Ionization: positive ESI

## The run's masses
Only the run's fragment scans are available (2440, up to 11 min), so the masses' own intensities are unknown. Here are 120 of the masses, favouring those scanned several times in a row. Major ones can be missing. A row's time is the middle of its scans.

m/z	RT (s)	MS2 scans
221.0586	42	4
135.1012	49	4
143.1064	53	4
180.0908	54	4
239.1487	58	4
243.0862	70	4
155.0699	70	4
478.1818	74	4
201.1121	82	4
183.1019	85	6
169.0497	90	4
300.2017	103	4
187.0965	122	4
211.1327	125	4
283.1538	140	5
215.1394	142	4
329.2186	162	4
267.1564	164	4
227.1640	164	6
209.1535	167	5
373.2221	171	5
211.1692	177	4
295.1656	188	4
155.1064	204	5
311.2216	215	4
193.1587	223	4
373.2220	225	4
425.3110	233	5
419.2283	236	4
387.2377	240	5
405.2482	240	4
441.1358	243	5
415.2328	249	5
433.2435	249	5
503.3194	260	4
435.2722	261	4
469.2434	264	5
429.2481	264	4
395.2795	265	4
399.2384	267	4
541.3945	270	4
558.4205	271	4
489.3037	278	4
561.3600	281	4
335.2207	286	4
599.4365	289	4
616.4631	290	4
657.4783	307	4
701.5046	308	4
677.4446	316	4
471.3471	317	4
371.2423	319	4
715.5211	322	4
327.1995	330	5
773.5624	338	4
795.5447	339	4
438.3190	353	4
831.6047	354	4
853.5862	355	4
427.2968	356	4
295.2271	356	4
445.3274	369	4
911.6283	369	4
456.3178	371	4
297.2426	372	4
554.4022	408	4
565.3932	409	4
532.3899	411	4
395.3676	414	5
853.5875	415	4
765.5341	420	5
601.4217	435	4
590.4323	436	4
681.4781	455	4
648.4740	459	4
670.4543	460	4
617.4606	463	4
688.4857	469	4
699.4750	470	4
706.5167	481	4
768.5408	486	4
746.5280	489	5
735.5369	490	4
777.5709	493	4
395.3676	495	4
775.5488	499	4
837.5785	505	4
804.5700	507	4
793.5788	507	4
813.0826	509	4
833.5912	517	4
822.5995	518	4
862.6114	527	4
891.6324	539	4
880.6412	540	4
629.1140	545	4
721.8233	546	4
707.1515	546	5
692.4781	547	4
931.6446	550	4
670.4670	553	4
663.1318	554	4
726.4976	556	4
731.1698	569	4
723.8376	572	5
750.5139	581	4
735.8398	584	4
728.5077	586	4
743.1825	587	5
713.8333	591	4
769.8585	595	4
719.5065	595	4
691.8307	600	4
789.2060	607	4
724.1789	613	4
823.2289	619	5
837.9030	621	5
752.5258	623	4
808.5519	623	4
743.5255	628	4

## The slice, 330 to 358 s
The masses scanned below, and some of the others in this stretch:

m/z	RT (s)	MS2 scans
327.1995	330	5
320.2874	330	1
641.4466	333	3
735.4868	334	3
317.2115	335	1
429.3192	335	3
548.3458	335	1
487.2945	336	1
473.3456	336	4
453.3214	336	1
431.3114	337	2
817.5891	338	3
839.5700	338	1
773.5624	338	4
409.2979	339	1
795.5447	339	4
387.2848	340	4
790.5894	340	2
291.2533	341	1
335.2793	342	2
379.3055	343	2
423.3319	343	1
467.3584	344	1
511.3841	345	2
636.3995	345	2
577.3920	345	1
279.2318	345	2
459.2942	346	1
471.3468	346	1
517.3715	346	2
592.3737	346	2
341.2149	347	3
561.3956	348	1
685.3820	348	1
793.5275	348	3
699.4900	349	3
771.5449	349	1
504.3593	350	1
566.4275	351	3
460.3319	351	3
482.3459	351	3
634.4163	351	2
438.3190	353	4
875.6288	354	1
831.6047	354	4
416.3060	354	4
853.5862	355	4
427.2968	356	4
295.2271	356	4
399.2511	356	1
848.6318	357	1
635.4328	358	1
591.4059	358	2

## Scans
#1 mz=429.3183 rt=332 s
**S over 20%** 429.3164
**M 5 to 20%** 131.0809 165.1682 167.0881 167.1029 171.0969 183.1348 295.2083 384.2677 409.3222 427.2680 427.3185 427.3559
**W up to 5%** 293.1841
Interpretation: Small ions: 131.0809 C5H11N2O2+. No formula scored well. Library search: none.

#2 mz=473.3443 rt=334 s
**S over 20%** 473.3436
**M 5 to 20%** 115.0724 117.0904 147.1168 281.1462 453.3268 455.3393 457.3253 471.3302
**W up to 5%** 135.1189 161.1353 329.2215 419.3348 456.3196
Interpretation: Small ions: 147.1168 C11H15+, 117.0904 C6H13O2+. No formula scored well. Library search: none.

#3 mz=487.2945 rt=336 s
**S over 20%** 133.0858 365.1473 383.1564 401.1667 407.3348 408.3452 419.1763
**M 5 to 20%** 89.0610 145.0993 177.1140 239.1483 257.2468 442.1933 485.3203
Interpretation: Small ions: 133.0858 C6H13O3+. Commonly read as 133.0858 (polyethylene glycol unit), though other structures fit. No formula scored well. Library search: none.

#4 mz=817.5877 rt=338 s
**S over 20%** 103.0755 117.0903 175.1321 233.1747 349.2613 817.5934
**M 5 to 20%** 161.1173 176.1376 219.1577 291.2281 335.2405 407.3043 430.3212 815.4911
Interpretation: Ion C41H85O15+, likely [M+H]+ of C41H84O15; structure open.
Assigned peaks: 817.5934 = C41H85O15+ (precursor) | 430.3212 = C31H42O+• | 233.1747 = C12H25O4+ | 219.1577 = C11H23O4+ | 175.1321 = C9H19O3+ | 161.1173 = C8H17O3+ | 117.0903 = C6H13O2+ | 103.0755 = C5H11O2+
Possible structures for C41H84O15 [M+H]+ (probability): CCOCC(O)COC(C)COC(C)COC(C)COC(C)COC(C)COC(C)COC(C)COC(C)COC(C)COC(C)COC(C)COC(C)CO 38% | something else 62%

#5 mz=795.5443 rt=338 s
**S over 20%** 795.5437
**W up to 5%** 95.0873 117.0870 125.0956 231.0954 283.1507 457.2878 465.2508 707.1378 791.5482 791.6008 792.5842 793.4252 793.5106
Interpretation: Tentative composition C39H80NaO14+. Another ion of the same compound would help confirm this.

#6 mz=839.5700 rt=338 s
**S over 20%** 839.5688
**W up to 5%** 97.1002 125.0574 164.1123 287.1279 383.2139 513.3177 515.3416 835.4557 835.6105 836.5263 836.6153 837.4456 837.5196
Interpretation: Elutes with scan 4, and the two masses fit one molecule, C41H84O15, as [M+H]+ there and [M+Na]+ here. That would make the ion C41H84NaO15+.

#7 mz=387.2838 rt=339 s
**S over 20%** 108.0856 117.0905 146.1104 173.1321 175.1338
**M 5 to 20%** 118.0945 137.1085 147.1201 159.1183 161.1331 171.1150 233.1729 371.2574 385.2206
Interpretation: Small ions: 173.1321 C13H17+, 117.0905 C6H13O2+. No formula scored well. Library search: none.

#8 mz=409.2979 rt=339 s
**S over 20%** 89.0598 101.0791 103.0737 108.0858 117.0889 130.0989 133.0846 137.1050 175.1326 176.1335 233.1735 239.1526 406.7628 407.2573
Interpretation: Small ions: 89.0598 C4H9O2+. Commonly read as 89.0598 (polyethylene glycol unit), though other structures fit. No formula scored well. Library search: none.

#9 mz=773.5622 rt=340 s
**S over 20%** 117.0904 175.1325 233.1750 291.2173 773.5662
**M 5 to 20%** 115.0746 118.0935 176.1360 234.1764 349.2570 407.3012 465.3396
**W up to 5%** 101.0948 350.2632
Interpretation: Tentatively CC(O)COC(C)COC(C)COC(C)COC(C)COC(C)COC(C)COC(C)COC(C)COC(C)COC(C)COC(C)COC(C)CO (C39H80O14, [M+H]+). Class: Organooxygen compounds.
Assigned peaks: 773.5662 = C39H81O14+ (precursor) | 349.2570 = C18H37O6+ | 233.1750 = C12H25O4+ | 175.1325 = C9H19O3+ | 117.0904 = C6H13O2+ | 115.0746 = C6H11O2+
Possible structures for C39H80O14 [M+H]+ (probability): CC(O)COC(C)COC(C)COC(C)COC(C)COC(C)COC(C)COC(C)COC(C)COC(C)COC(C)COC(C)COC(C)CO 69% | something else 31%

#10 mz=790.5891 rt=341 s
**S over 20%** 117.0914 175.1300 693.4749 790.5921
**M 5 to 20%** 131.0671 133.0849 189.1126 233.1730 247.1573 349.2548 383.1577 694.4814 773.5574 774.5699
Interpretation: Appears at about the same time as scan 9, and together they fit one molecule, C39H80O14, as [M+H]+ there and [M+NH4]+ here. Without that clue: No formula scored well. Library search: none.

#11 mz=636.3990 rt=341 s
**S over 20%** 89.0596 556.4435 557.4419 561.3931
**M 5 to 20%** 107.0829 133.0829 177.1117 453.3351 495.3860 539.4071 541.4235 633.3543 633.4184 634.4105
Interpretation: Tentative composition C28H62NO12S+. A better scan would help confirm this.

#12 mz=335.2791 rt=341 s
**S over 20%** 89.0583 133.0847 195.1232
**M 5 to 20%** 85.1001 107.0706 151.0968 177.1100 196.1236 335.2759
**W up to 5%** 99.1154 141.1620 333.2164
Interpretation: Ion C18H39O5+, likely [M+H]+ of C18H38O5; structure open. A better scan would help confirm this.
Assigned peaks: 335.2759 = C18H39O5+ (precursor) | 195.1232 = C8H19O5+ | 151.0968 = C6H15O4+ | 107.0706 = C4H11O3+ | 85.1001 = C6H13+
Possible structures for C18H38O5 [M+H]+ (probability): 2-[2-[2-(2-decoxyethoxy)ethoxy]ethoxy]ethanol, CCCCCCCCCCOCCOCCOCCOCCO 28% | 2-[2-[2-[2-(3-methylnonoxy)ethoxy]ethoxy]ethoxy]ethanol, CCCCCCC(C)CCOCCOCCOCCOCCO 3% | something else 69%

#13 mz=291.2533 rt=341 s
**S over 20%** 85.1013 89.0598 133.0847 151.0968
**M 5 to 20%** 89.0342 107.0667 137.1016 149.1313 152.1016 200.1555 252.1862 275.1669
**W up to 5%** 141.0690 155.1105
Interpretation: Ion C16H35O4+, likely [M+H]+ of C16H34O4; structure open. A better scan would help confirm this.
Assigned peaks: 151.0968 = C6H15O4+ | 149.1313 = C11H17+ | 85.1013 = C6H13+

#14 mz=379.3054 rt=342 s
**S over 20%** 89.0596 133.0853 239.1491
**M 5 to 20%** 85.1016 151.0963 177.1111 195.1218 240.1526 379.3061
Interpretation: Ion C20H43O6+, likely [M+H]+ of C20H42O6; structure open. Class: Organooxygen compounds.
Assigned peaks: 379.3061 = C20H43O6+ (precursor) | 239.1491 = C10H23O6+ | 195.1218 = C8H19O5+ | 177.1111 = C8H17O4+ | 151.0963 = C6H15O4+ | 133.0853 = C6H13O3+ | 89.0596 = C4H9O2+ | 85.1016 = C6H13+
Possible structures for C20H42O6 [M+H]+ (probability): 2-[2-[2-[2-(2-decoxyethoxy)ethoxy]ethoxy]ethoxy]ethanol, CCCCCCCCCCOCCOCCOCCOCCOCCO 43% | CCCCCCCCC(C)OCCOCCOCCOCCOCCO 17% | CCCCCCC(C)CCOCCOCCOCCOCCOCCO 4% | something else 36%

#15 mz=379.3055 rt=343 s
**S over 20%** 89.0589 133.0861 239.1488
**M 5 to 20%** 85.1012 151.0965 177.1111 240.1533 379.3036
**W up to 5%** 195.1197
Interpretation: Ion C20H43O6+, likely [M+H]+ of C20H42O6; structure open. Class: Organooxygen compounds.
Assigned peaks: 379.3036 = C20H43O6+ (precursor) | 239.1488 = C10H23O6+ | 177.1111 = C8H17O4+ | 151.0965 = C6H15O4+ | 133.0861 = C6H13O3+ | 89.0589 = C4H9O2+ | 85.1012 = C6H13+
Possible structures for C20H42O6 [M+H]+ (probability): 2-[2-[2-[2-(2-decoxyethoxy)ethoxy]ethoxy]ethoxy]ethanol, CCCCCCCCCCOCCOCCOCCOCCOCCO 43% | CCCCCCCCC(C)OCCOCCOCCOCCOCCO 17% | CCCCCCC(C)CCOCCOCCOCCOCCOCCO 4% | something else 36%

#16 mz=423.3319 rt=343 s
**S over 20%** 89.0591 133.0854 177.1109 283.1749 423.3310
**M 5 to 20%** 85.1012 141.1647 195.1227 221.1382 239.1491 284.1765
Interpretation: Tentatively CCCCCCCCCCOCCOCCOCCOCCOCCOCCO or a related isomer (C22H46O7, [M+H]+). Class: Organooxygen compounds.
Assigned peaks: 423.3310 = C22H47O7+ (precursor) | 283.1749 = C12H27O7+ | 239.1491 = C10H23O6+ | 221.1382 = C10H21O5+ | 195.1227 = C8H19O5+ | 177.1109 = C8H17O4+ | 133.0854 = C6H13O3+ | 89.0591 = C4H9O2+ | 85.1012 = C6H13+

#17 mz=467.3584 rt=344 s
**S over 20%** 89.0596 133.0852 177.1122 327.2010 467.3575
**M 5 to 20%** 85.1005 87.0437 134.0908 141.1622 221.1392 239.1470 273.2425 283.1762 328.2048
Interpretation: Ion C24H51O8+, likely [M+H]+ of C24H50O8; structure open. Class: Organooxygen compounds.
Assigned peaks: 467.3575 = C24H51O8+ (precursor) | 327.2010 = C14H31O8+ | 273.2425 = C16H33O3+ | 177.1122 = C8H17O4+ | 133.0852 = C6H13O3+ | 89.0596 = C4H9O2+ | 87.0437 = C4H7O2+ | 85.1005 = C6H13+

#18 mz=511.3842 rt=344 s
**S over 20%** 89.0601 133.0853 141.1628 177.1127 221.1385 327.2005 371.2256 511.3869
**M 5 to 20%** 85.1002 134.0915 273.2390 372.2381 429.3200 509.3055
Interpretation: Ion C26H55O9+, likely [M+H]+ of C26H54O9; structure open.
Assigned peaks: 511.3869 = C26H55O9+ (precursor) | 429.3200 = C24H45O6+ | 371.2256 = C16H35O9+ | 327.2005 = C14H31O8+ | 221.1385 = C10H21O5+ | 177.1127 = C8H17O4+ | 141.1628 = C10H21+ | 133.0853 = C6H13O3+ | 89.0601 = C4H9O2+ | 85.1002 = C6H13+
Possible structures for C26H54O9 [M+H]+ (probability): CCCCCCCCCCOCCOCCOCCOCCOCCOCCOCCOCCO 27% | something else 73%

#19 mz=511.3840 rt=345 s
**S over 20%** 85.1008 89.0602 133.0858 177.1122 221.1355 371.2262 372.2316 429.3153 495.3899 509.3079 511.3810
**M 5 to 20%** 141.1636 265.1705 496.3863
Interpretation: Ion C26H55O9+, likely [M+H]+ of C26H54O9; structure open.
Assigned peaks: 511.3810 = C26H55O9+ (precursor) | 371.2262 = C16H35O9+ | 177.1122 = C8H17O4+ | 141.1636 = C10H21+ | 133.0858 = C6H13O3+ | 89.0602 = C4H9O2+ | 85.1008 = C6H13+
Possible structures for C26H54O9 [M+H]+ (probability): CCCCCCCCCCOCCOCCOCCOCCOCCOCCOCCOCCO 38% | CCCCCCC(CCC)OCCOCCOCCOCCOCCOCCOCCOCCO 5% | CCCCCCCCCCC(O)COCCOCCOCCOCCOCCOCCOCCO 4% | something else 53%

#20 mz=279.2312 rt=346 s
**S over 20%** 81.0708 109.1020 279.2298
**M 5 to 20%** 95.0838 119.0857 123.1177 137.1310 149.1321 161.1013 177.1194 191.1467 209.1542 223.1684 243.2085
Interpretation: Tentative composition C18H31O2+.

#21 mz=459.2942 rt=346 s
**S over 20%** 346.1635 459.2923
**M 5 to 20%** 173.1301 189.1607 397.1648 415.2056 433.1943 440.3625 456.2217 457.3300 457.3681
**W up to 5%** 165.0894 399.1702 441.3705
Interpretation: No formula scored well. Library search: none.

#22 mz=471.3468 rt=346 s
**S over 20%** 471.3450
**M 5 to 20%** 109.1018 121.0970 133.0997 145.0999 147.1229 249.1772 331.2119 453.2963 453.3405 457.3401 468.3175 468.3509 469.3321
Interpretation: The ion is C30H47O4+.

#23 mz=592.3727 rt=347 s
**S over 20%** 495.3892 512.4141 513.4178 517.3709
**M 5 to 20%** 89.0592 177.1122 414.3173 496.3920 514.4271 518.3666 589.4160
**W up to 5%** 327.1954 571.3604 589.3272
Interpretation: Tentative composition C26H58NO11S+. Another ion of the same compound would help confirm this.

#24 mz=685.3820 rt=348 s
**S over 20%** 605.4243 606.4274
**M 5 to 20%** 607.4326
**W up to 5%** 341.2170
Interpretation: Ion C30H62NaO13S+, likely [M+Na]+ of C30H62O13S; structure open.

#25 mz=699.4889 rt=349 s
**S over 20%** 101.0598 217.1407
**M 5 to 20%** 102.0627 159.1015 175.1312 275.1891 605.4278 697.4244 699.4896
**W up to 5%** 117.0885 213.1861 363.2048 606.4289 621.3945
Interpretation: Ion C35H71O13+, likely [M+H]+ of C35H70O13; structure open.
Assigned peaks: 699.4896 = C35H71O13+ (precursor) | 159.1015 = C8H15O3+ | 101.0598 = C5H9O2+

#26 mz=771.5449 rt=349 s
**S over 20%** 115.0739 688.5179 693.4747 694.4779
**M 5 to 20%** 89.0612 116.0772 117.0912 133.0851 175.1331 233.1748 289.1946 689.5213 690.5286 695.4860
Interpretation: Small ions: 133.0851 C6H13O3+, 117.0912 C6H13O2+. No formula scored well. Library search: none.

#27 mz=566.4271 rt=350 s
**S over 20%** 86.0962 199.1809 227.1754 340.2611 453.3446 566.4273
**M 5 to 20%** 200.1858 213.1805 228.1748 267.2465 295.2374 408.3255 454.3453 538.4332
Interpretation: Ion C30H56N5O5+, likely [M+H]+ of C30H55N5O5; structure open. Class: Carboxylic acids and derivatives.
Assigned peaks: 566.4273 = C30H56N5O5+ (precursor) | 408.3255 = C28H42NO+ | 295.2374 = C17H31N2O2+ | 228.1748 = C16H22N+ | 227.1754 = C12H23N2O2+ | 199.1809 = C11H23N2O+ | 86.0962 = C5H12N+
Possible structures for C30H55N5O5 [M+H]+ (probability): CC(C)CC1NC(=O)C(CC(C)C)NC(=O)C(CC(C)C)NC(=O)C(CC(C)C)NC(=O)C(CC(C)C)NC1=O 19% | Viscumamide, CCC(C)C1NC(=O)C(CC(C)C)NC(=O)C(C(C)CC)NC(=O)C(CC(C)C)NC(=O)C(CC(C)C)NC1=O 13% | Clavatustide C, CCC(C)C1NC(=O)C(CC(C)C)NC(=O)C(CC(C)C)NC(=O)C(CC(C)C)NC(=O)C(C(C)CC)NC1=O 7% | Cyclo-(L-Ile-Leu-Leu-Leu-Leu), CCC(C)C1NC(=O)C(CC(C)C)NC(=O)C(CC(C)C)NC(=O)C(CC(C)C)NC(=O)C(CC(C)C)NC1=O 7% | something else 54%

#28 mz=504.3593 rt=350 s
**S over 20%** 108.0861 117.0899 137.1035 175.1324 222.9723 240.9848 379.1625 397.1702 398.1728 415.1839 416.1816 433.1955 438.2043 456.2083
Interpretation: No formula scored well. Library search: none.

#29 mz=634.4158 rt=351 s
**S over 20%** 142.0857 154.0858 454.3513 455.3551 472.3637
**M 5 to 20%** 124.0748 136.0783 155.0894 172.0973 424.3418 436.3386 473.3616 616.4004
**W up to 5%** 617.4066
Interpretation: Precursor loses C6H12O6 to 454.3513. Small ions: 154.0858 C8H12NO2+, 142.0857 C7H12NO2+. No formula scored well. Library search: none.

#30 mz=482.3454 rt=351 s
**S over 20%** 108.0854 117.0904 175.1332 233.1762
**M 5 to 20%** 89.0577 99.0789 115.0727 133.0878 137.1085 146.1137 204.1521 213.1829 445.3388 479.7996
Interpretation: Small ions: 117.0904 C6H13O2+. No formula scored well. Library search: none.

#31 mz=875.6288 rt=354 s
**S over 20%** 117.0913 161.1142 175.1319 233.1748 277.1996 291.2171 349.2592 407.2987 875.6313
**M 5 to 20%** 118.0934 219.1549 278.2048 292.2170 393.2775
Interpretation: No formula scored well. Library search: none.

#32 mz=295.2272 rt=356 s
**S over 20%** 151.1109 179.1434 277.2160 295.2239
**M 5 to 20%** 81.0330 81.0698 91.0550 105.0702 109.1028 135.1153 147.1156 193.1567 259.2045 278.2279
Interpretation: The ion is C18H31O3+. Class: Fatty Acyls.
Assigned peaks: 295.2239 = C18H31O3+ (precursor) | 277.2160 = C18H29O2+ (H2O lost) | 259.2045 = C18H27O+ (2 H2O lost) | 179.1434 = C12H19O+ | 151.1109 = C10H15O+ | 147.1156 = C11H15+ | 105.0702 = C8H9+ | 81.0698 = C6H9+ | 81.0330 = C5H5O+

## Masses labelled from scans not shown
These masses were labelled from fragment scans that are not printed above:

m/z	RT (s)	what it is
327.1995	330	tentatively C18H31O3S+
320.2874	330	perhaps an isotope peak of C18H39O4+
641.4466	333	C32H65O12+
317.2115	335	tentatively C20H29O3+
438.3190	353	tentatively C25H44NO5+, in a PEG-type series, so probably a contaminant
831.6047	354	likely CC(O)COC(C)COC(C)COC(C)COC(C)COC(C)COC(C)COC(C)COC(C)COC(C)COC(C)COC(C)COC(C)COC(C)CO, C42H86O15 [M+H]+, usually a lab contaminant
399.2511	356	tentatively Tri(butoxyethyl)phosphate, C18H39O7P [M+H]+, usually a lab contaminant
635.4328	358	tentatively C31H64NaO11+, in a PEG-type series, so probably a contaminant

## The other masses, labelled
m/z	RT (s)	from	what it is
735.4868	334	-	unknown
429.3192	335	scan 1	unknown
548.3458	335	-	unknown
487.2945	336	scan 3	unknown
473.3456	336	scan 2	unknown
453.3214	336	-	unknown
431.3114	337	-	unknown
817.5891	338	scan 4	probably C41H84O15 [M+H]+
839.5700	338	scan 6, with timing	probably [M+Na]+ of the molecule that gives 817.5891 (C41H84O15)
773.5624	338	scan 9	tentatively CC(O)COC(C)COC(C)COC(C)COC(C)COC(C)COC(C)COC(C)COC(C)COC(C)COC(C)COC(C)COC(C)CO, C39H80O14 [M+H]+, usually a lab contaminant
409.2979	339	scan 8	unknown
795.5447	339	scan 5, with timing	probably [M+Na]+ of the molecule that gives 773.5624 (C39H80O14), usually a lab contaminant
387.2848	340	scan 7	unknown
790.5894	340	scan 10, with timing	probably [M+NH4]+ of the molecule that gives 773.5624 (C39H80O14), usually a lab contaminant
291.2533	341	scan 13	probably C16H34O4 [M+H]+, in a PEG-type series, so probably a contaminant
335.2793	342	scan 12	probably C18H38O5 [M+H]+, in a PEG-type series, so probably a contaminant
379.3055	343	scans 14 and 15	probably C20H42O6 [M+H]+, in a PEG-type series, so probably a contaminant
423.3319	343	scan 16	tentatively CCCCCCCCCCOCCOCCOCCOCCOCCOCCO or an isomer, C22H46O7 [M+H]+, usually a lab contaminant
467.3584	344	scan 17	probably C24H50O8 [M+H]+, in a PEG-type series, so probably a contaminant
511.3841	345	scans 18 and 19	probably C26H54O9 [M+H]+, in a PEG-type series, so probably a contaminant
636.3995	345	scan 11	tentatively C28H62NO12S+
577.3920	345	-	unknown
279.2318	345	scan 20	tentatively C18H31O2+
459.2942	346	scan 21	unknown
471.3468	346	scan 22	probably C30H47O4+
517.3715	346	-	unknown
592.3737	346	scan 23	tentatively C26H58NO11S+
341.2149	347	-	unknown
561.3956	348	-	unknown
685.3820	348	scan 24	probably C30H62O13S [M+Na]+
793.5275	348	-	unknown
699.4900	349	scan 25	probably C35H70O13 [M+H]+
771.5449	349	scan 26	unknown
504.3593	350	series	probably an ethoxylated polymer, one of a series 44.026 Da apart in neutral mass
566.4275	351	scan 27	probably C30H55N5O5 [M+H]+
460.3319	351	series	probably an ethoxylated polymer, one of a series 44.026 Da apart in neutral mass
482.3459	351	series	probably an ethoxylated polymer, one of a series 44.026 Da apart in neutral mass
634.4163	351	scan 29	unknown
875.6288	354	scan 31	unknown
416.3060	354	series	probably an ethoxylated polymer, one of a series 44.026 Da apart in neutral mass
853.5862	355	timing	probably [M+Na]+ of the molecule that gives 831.6047 (C42H86O15), usually a lab contaminant
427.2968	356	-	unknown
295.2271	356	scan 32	C18H31O3+
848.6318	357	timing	probably [M+NH4]+ of the molecule that gives 831.6047 (C42H86O15), usually a lab contaminant
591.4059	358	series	probably an ethoxylated polymer, one of a series 44.026 Da apart in neutral mass

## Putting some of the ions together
- At 338 s, 2 masses probably come from one molecule, C41H84O15: 817.5891 [M+H]+ and 839.5700 [M+Na]+.
- At 338 s, 3 masses probably come from one molecule, tentatively CC(O)COC(C)COC(C)COC(C)COC(C)COC(C)COC(C)COC(C)COC(C)COC(C)COC(C)COC(C)COC(C)CO (C39H80O14), usually a lab contaminant: 773.5624 [M+H]+, 795.5447 [M+Na]+ and 790.5894 [M+NH4]+.
- At 354 s, 3 masses probably come from one molecule, likely CC(O)COC(C)COC(C)COC(C)COC(C)COC(C)COC(C)COC(C)COC(C)COC(C)COC(C)COC(C)COC(C)COC(C)CO (C42H86O15), usually a lab contaminant: 831.6047 [M+H]+, 853.5862 [M+Na]+ and 848.6318 [M+NH4]+.